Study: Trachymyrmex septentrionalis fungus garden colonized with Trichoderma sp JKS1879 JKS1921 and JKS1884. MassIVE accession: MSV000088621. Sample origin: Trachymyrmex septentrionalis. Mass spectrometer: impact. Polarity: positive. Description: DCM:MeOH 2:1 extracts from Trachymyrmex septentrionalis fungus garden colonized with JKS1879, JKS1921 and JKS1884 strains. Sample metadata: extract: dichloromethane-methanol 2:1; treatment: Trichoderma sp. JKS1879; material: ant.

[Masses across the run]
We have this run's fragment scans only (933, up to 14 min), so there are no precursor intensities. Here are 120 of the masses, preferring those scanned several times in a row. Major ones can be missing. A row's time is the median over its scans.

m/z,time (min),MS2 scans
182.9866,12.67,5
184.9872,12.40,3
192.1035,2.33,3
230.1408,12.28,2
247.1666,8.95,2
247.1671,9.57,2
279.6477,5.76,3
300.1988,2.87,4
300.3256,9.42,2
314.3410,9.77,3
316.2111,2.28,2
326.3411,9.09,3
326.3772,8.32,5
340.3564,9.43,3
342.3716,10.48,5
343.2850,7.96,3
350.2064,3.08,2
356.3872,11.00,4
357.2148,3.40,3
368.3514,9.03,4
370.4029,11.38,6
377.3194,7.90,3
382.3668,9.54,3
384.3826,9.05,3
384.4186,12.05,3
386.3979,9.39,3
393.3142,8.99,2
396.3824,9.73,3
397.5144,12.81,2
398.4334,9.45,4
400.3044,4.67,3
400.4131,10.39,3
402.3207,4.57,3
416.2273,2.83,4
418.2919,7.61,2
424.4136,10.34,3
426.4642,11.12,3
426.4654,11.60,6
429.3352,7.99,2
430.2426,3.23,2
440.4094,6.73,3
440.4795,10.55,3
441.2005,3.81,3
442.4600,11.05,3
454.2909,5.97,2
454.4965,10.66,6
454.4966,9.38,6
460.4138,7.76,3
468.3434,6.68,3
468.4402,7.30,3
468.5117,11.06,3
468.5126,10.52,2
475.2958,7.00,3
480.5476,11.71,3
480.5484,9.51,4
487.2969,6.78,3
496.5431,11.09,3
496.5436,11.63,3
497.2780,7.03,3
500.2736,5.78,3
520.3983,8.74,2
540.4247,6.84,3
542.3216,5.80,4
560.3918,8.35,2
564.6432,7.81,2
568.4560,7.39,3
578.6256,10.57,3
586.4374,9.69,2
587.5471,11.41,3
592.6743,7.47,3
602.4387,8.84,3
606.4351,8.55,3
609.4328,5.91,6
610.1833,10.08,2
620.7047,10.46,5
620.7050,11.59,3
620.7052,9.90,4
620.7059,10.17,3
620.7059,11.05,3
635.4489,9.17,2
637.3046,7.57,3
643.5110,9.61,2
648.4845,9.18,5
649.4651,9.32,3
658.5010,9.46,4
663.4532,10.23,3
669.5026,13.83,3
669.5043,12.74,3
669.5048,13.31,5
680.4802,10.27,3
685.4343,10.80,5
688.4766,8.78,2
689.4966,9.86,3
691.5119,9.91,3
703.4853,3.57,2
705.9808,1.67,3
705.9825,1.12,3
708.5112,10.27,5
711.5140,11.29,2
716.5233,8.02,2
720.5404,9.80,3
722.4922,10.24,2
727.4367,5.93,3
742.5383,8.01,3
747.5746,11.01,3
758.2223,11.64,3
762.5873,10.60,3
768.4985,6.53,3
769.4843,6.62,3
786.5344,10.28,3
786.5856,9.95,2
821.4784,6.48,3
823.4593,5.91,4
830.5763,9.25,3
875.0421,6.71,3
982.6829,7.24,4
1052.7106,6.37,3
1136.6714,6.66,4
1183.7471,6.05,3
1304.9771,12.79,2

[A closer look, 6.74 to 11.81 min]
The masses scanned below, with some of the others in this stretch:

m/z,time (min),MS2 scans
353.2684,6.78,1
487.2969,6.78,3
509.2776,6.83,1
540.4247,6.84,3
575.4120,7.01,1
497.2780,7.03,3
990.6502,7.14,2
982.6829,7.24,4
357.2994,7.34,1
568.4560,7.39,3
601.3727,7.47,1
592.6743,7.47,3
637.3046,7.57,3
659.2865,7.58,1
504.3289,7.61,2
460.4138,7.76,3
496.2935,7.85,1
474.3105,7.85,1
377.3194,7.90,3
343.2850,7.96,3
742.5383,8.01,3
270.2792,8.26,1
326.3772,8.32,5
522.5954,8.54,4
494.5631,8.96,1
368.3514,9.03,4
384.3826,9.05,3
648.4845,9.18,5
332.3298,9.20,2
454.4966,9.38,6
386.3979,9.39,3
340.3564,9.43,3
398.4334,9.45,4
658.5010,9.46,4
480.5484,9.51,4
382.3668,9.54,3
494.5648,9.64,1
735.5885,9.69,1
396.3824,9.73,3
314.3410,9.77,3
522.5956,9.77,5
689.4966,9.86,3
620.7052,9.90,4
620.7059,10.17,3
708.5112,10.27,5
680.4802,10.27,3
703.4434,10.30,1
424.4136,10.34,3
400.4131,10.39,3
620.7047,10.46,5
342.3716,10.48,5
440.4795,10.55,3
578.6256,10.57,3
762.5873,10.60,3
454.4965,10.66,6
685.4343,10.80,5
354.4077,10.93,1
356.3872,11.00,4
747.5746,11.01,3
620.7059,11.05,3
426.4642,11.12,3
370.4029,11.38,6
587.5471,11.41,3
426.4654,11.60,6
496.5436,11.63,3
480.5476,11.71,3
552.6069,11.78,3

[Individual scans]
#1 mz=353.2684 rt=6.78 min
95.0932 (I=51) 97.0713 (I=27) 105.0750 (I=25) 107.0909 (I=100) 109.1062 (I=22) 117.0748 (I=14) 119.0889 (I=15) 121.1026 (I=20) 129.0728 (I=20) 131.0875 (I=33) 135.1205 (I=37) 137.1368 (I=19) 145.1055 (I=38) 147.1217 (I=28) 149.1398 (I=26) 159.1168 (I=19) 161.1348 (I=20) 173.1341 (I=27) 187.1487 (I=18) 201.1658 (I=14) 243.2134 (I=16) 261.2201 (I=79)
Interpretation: The ion is C21H37O4+. Some main peaks are unassigned, so the spectrum may be mixed.

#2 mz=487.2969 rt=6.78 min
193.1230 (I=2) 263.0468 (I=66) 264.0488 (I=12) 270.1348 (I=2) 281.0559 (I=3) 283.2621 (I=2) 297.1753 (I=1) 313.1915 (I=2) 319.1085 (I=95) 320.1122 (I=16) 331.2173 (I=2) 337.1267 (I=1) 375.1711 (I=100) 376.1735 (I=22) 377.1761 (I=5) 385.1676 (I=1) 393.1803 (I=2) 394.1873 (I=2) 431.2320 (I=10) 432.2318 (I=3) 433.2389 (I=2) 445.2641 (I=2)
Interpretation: Tentatively CC(C)(C)c1cc2c(c(C(C)(C)C)c1)OP(=O)(O)Oc1c(cc(C(C)(C)C)cc1C(C)(C)C)C2 (C29H43O4P, [M+H]+). A better scan would help confirm this. (p = 0.53).
Annotated peaks:
263.0468 C13H12O4P+
375.1711 C21H28O4P+
Chance of each structure for C29H43O4P [M+H]+:
CC(C)(C)c1cc2c(c(C(C)(C)C)c1)OP(=O)(O)Oc1c(cc(C(C)(C)C)cc1C(C)(C)C)C2: 53%
not listed: 47%

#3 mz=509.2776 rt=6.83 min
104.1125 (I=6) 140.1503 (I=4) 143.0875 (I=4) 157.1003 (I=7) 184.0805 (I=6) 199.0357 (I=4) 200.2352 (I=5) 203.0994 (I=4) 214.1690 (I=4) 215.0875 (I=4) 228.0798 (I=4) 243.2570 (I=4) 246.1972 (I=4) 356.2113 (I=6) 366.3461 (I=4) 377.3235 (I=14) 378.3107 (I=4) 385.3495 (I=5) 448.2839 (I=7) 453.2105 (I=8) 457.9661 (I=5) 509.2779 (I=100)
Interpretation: Elutes with scan 2, and the two masses fit one molecule, C29H43O4P, as [M+H]+ there and [M+Na]+ here. The ion is then C29H43NaO4P+.

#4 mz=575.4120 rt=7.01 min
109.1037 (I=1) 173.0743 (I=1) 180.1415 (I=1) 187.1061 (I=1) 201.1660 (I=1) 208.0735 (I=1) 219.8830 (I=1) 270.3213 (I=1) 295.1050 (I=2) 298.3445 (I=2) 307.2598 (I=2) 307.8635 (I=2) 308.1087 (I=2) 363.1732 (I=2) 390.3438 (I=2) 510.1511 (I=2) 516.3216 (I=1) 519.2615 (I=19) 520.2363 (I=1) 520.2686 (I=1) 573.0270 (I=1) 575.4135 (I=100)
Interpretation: Best ion formula, uncertain: C29H60NaO9+. This ion alone may not settle the call.

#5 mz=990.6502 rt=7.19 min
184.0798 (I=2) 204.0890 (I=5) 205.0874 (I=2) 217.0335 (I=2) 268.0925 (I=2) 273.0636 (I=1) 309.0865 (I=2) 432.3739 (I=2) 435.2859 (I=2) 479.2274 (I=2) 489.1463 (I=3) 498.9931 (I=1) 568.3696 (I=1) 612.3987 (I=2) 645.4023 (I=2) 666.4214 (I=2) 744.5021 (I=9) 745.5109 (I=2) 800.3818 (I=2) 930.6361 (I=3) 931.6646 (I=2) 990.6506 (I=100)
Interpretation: Mass differences fit C2H4O2 to 930.6361.

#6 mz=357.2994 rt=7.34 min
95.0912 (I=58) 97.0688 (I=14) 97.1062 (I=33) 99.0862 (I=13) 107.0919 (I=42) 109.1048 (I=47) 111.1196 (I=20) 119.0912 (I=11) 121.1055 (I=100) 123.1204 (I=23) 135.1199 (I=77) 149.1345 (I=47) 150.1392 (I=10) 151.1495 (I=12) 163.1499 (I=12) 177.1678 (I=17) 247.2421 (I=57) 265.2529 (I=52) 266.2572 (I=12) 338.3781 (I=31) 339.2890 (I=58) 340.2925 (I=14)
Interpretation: The ion is C21H41O4+. Some main peaks are unassigned, so the spectrum may be mixed.

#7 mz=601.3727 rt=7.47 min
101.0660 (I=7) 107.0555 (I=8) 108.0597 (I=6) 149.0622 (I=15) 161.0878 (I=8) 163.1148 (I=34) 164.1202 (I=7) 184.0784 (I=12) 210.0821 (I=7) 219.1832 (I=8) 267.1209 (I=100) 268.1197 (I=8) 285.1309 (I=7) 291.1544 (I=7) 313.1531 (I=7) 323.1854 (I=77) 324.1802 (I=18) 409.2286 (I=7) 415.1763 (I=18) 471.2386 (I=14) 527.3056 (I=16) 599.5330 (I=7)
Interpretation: Unassigned.

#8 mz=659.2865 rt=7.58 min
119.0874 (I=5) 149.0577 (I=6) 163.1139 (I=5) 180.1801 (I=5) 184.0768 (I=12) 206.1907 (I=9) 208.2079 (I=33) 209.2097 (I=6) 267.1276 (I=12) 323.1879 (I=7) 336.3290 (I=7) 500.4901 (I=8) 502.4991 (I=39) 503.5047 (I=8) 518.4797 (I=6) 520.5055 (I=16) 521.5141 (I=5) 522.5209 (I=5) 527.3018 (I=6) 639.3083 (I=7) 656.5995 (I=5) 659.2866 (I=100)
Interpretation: By mass alone: 163.1139 C11H15O+, 119.0874 C9H11+.

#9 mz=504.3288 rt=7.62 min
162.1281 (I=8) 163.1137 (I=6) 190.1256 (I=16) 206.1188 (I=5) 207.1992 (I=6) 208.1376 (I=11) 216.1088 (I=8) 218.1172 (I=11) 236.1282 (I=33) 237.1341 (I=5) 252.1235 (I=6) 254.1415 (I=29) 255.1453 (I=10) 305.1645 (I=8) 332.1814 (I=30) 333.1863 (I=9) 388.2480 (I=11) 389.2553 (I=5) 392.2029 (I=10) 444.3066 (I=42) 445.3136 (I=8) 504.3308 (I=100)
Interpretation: Best ion formula, uncertain: C27H47NNaO6+.

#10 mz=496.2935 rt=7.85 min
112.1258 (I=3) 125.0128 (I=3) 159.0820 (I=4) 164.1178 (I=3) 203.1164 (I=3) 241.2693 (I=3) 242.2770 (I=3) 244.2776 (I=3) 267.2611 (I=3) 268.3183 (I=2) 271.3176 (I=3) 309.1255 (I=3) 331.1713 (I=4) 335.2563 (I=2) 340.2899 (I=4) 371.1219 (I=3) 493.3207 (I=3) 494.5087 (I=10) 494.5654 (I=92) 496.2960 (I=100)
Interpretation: Best ion formula, uncertain: C28H44NNaO3P+. This ion alone may not settle the call.

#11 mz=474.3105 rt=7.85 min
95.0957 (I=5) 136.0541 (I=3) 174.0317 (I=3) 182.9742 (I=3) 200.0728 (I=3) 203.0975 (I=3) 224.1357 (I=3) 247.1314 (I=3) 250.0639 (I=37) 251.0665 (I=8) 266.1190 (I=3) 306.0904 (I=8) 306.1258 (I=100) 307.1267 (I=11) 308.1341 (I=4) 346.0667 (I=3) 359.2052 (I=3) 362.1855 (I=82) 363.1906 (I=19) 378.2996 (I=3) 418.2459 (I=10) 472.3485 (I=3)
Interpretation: Formula candidates: C30H40N3O2+, score 0.15.

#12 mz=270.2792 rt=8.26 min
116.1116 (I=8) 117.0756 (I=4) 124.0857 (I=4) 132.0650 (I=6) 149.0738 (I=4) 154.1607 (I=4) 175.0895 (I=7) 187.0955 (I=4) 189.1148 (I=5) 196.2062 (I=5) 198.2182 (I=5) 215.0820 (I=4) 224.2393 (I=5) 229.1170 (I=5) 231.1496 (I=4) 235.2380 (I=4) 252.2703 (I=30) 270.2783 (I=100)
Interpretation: Best ion formula, uncertain: C17H36NO+.

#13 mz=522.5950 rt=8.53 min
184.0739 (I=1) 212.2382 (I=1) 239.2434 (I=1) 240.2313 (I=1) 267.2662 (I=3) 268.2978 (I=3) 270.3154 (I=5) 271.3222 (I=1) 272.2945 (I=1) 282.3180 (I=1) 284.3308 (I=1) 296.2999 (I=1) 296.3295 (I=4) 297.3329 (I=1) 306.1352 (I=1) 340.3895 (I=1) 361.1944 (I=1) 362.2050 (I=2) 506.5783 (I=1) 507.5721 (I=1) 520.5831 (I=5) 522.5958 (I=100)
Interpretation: Best ion formula, uncertain: C36H76N+.

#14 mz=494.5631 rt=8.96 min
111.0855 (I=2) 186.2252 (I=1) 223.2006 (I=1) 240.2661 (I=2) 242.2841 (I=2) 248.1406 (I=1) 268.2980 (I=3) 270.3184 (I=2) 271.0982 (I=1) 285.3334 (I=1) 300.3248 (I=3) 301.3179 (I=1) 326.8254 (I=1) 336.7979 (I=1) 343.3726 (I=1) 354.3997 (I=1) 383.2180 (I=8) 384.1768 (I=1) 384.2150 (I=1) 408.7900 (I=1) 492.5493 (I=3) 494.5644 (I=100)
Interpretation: Best ion formula, uncertain: C34H72N+. A better scan would help confirm this.

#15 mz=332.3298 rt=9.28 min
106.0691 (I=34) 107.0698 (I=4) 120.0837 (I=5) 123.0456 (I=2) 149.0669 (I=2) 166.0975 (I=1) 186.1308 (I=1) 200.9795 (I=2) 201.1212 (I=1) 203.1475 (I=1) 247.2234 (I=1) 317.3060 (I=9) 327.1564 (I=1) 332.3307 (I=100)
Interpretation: The ion is C23H42N+. A better scan would help confirm this.

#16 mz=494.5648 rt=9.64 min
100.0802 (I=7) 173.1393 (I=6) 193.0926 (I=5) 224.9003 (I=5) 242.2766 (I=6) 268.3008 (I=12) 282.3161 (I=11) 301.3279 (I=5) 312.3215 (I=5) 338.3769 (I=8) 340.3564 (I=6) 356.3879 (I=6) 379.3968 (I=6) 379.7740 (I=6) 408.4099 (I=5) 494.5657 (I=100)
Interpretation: Best ion formula, uncertain: C34H72N+.

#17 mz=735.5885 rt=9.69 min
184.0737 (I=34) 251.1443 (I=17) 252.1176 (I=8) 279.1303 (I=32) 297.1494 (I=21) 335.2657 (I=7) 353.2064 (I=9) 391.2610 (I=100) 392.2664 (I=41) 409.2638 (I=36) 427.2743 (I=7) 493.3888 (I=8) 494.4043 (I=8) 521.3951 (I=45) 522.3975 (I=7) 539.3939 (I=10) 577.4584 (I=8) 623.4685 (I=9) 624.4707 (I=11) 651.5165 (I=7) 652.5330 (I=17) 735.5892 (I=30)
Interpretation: Formula candidates: C43H79N2O7+, score 0.09.

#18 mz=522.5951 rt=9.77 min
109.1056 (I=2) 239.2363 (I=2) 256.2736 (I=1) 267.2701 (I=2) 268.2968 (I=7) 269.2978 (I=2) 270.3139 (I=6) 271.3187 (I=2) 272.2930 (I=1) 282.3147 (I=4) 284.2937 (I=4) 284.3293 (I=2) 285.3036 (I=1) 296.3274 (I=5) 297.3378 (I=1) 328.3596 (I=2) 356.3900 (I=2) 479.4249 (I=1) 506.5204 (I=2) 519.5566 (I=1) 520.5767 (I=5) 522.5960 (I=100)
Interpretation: Best ion formula, uncertain: C36H76N+.

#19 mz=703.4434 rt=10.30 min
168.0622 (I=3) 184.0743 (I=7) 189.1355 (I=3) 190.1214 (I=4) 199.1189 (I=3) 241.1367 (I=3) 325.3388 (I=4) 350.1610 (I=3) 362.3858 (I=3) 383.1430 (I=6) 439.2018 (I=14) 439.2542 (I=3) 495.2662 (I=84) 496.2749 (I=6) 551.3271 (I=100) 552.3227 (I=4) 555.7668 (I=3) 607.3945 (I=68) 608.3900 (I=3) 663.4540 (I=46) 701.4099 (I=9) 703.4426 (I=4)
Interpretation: Best ion formula, uncertain: C42H65NaO5P+. (p = 0.87).
Annotated peaks:
439.2018 C24H33NaO4P+
551.3271 C32H49NaO4P+
703.4426 C42H65NaO5P+ precursor

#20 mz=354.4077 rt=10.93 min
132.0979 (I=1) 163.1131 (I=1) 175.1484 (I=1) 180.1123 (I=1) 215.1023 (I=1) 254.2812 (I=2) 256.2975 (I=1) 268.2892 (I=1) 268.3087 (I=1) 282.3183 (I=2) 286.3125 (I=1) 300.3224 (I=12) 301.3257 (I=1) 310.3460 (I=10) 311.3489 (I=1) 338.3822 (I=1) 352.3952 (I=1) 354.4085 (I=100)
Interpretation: Best ion formula, uncertain: C24H52N+.

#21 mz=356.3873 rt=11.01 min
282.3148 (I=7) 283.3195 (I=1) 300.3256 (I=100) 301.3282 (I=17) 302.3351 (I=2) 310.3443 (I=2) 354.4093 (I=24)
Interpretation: Formula candidates: C23H50NO+, score 0.64. Top candidate: [M+H]+ of C23H49NO. Under C23H50NO+: assigned product ions: 300.3256 C19H42NO+, 282.3148 C19H40N+. Mass differences fit C4H8 to 300.3256.

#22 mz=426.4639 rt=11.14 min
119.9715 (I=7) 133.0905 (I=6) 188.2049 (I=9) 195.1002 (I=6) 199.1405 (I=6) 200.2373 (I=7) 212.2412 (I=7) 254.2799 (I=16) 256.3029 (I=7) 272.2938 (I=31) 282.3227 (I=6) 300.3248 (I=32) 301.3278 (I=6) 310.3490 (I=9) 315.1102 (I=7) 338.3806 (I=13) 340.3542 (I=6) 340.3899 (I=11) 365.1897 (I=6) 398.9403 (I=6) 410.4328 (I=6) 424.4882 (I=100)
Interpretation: Best ion formula, uncertain: C28H60NO+. A better scan would help confirm this.

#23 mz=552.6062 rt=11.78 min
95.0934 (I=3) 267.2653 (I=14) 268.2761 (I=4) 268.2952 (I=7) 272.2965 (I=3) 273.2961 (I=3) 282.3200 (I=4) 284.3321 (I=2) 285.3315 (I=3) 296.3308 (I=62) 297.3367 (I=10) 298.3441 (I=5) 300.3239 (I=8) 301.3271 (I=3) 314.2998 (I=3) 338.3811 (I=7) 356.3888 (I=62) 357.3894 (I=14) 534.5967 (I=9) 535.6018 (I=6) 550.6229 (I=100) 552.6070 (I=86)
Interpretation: Best ion formula, uncertain: C37H78NO+.

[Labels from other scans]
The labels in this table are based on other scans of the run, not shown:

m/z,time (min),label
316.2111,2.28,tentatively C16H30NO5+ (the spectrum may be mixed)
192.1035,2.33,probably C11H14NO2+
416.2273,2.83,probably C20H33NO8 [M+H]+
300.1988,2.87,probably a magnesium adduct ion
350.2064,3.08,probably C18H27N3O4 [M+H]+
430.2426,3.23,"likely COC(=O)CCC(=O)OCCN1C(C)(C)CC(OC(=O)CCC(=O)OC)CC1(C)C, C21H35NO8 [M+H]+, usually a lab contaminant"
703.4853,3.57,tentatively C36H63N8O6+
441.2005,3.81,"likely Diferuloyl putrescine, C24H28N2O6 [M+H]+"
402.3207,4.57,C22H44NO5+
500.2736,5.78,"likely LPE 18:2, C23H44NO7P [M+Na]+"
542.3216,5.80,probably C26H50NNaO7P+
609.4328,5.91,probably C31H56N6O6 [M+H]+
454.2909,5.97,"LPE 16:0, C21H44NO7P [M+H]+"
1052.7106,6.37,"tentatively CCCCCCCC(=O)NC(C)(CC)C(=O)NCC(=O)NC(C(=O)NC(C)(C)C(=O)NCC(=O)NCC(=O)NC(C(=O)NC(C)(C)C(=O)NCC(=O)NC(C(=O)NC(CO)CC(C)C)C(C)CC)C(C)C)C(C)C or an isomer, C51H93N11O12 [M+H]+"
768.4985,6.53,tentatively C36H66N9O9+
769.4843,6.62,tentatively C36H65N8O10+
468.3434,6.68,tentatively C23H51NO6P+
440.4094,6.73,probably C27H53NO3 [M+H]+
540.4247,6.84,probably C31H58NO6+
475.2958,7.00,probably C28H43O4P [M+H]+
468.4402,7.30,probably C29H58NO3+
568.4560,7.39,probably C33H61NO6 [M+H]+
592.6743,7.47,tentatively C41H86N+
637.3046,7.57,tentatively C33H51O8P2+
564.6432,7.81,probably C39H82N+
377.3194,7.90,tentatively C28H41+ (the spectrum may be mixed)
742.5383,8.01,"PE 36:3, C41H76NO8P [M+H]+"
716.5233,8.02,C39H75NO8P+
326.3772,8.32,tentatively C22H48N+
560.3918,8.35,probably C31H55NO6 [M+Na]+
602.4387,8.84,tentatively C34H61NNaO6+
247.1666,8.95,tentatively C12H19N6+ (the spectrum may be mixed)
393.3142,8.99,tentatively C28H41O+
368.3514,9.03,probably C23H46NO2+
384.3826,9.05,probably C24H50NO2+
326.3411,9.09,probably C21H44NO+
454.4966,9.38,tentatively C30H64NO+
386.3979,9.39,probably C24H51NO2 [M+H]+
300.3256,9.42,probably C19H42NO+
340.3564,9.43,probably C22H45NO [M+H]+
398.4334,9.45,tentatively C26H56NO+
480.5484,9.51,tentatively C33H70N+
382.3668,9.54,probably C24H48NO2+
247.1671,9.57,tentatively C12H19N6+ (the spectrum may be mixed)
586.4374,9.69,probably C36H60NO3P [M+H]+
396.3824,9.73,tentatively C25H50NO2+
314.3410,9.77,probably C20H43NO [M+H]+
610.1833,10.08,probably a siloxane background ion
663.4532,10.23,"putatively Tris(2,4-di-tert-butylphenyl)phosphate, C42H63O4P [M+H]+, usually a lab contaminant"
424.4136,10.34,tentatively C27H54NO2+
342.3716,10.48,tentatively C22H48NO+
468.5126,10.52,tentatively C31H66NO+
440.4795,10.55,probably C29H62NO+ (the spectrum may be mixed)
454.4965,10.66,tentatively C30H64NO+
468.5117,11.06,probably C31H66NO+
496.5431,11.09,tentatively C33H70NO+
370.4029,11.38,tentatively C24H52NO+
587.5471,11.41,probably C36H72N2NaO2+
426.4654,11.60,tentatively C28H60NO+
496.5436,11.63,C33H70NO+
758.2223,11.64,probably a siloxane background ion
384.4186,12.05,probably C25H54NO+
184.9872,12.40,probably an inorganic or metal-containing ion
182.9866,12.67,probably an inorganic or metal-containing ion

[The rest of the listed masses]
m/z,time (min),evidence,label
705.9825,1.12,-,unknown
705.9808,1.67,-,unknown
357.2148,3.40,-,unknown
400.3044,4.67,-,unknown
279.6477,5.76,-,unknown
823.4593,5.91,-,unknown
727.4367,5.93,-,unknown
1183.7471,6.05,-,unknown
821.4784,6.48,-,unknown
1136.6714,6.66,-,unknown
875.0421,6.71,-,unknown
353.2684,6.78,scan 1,probably C21H37O4+ (the spectrum may be mixed)
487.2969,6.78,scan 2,"tentatively CC(C)(C)c1cc2c(c(C(C)(C)C)c1)OP(=O)(O)Oc1c(cc(C(C)(C)C)cc1C(C)(C)C)C2, C29H43O4P [M+H]+, usually a lab contaminant"
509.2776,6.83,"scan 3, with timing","probably [M+Na]+ of the molecule that gives 487.2969 (C29H43O4P), usually a lab contaminant"
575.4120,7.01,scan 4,tentatively C29H60NaO9+
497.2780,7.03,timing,probably [M+Na]+ of the molecule that gives 475.2958 (C28H43O4P)
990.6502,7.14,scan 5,unknown
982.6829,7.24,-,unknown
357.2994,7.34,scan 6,probably C21H41O4+ (the spectrum may be mixed)
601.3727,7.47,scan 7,unknown
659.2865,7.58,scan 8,unknown
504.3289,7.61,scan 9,tentatively C27H47NNaO6+
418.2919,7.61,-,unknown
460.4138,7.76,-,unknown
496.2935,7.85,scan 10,tentatively C28H44NNaO3P+
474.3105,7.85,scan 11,unknown
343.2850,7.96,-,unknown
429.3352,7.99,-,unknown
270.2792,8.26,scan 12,tentatively C17H36NO+
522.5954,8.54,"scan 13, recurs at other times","tentatively C36H76N+ (perhaps background, or a peak's tail)"
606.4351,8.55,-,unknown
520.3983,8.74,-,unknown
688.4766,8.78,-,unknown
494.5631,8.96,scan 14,tentatively C34H72N+
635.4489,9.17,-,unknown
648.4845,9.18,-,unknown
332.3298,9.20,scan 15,probably C23H42N+
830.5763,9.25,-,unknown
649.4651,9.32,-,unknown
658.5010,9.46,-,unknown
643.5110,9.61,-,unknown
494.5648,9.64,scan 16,tentatively C34H72N+
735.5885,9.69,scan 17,unknown
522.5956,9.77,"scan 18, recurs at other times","tentatively C36H76N+ (perhaps background, or a peak's tail)"
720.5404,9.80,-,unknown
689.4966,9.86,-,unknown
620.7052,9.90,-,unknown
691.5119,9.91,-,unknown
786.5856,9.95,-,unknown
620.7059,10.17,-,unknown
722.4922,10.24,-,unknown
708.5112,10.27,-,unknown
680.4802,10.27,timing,"probably [M+NH4]+ of the molecule that gives 663.4532 (putatively Tris(2,4-di-tert-butylphenyl)phosphate), usually a lab contaminant"
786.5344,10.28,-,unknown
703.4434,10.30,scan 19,tentatively C42H65NaO5P+
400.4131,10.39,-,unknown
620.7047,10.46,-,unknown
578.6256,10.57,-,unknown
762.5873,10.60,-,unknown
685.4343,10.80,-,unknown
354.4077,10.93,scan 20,tentatively C24H52N+
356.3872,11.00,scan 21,unknown
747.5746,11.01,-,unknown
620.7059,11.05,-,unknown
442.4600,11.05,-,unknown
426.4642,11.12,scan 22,tentatively C28H60NO+
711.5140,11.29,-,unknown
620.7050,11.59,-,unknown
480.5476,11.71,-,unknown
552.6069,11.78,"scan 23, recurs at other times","tentatively C37H78NO+ (perhaps background, or a peak's tail)"
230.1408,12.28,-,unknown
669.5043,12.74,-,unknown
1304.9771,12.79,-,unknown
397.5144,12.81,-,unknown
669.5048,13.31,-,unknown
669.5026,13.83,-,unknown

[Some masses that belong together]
- At 6.78 min, 2 masses probably come from one molecule, tentatively CC(C)(C)c1cc2c(c(C(C)(C)C)c1)OP(=O)(O)Oc1c(cc(C(C)(C)C)cc1C(C)(C)C)C2 (C29H43O4P), usually a lab contaminant: 487.2969 [M+H]+ and 509.2776 [M+Na]+.
- At 7.00 min, 2 masses probably come from one molecule, C28H43O4P: 475.2958 [M+H]+ and 497.2780 [M+Na]+.
- At 10.23 min, 2 masses probably come from one molecule, putatively Tris(2,4-di-tert-butylphenyl)phosphate (C42H63O4P), usually a lab contaminant: 663.4532 [M+H]+ and 680.4802 [M+NH4]+.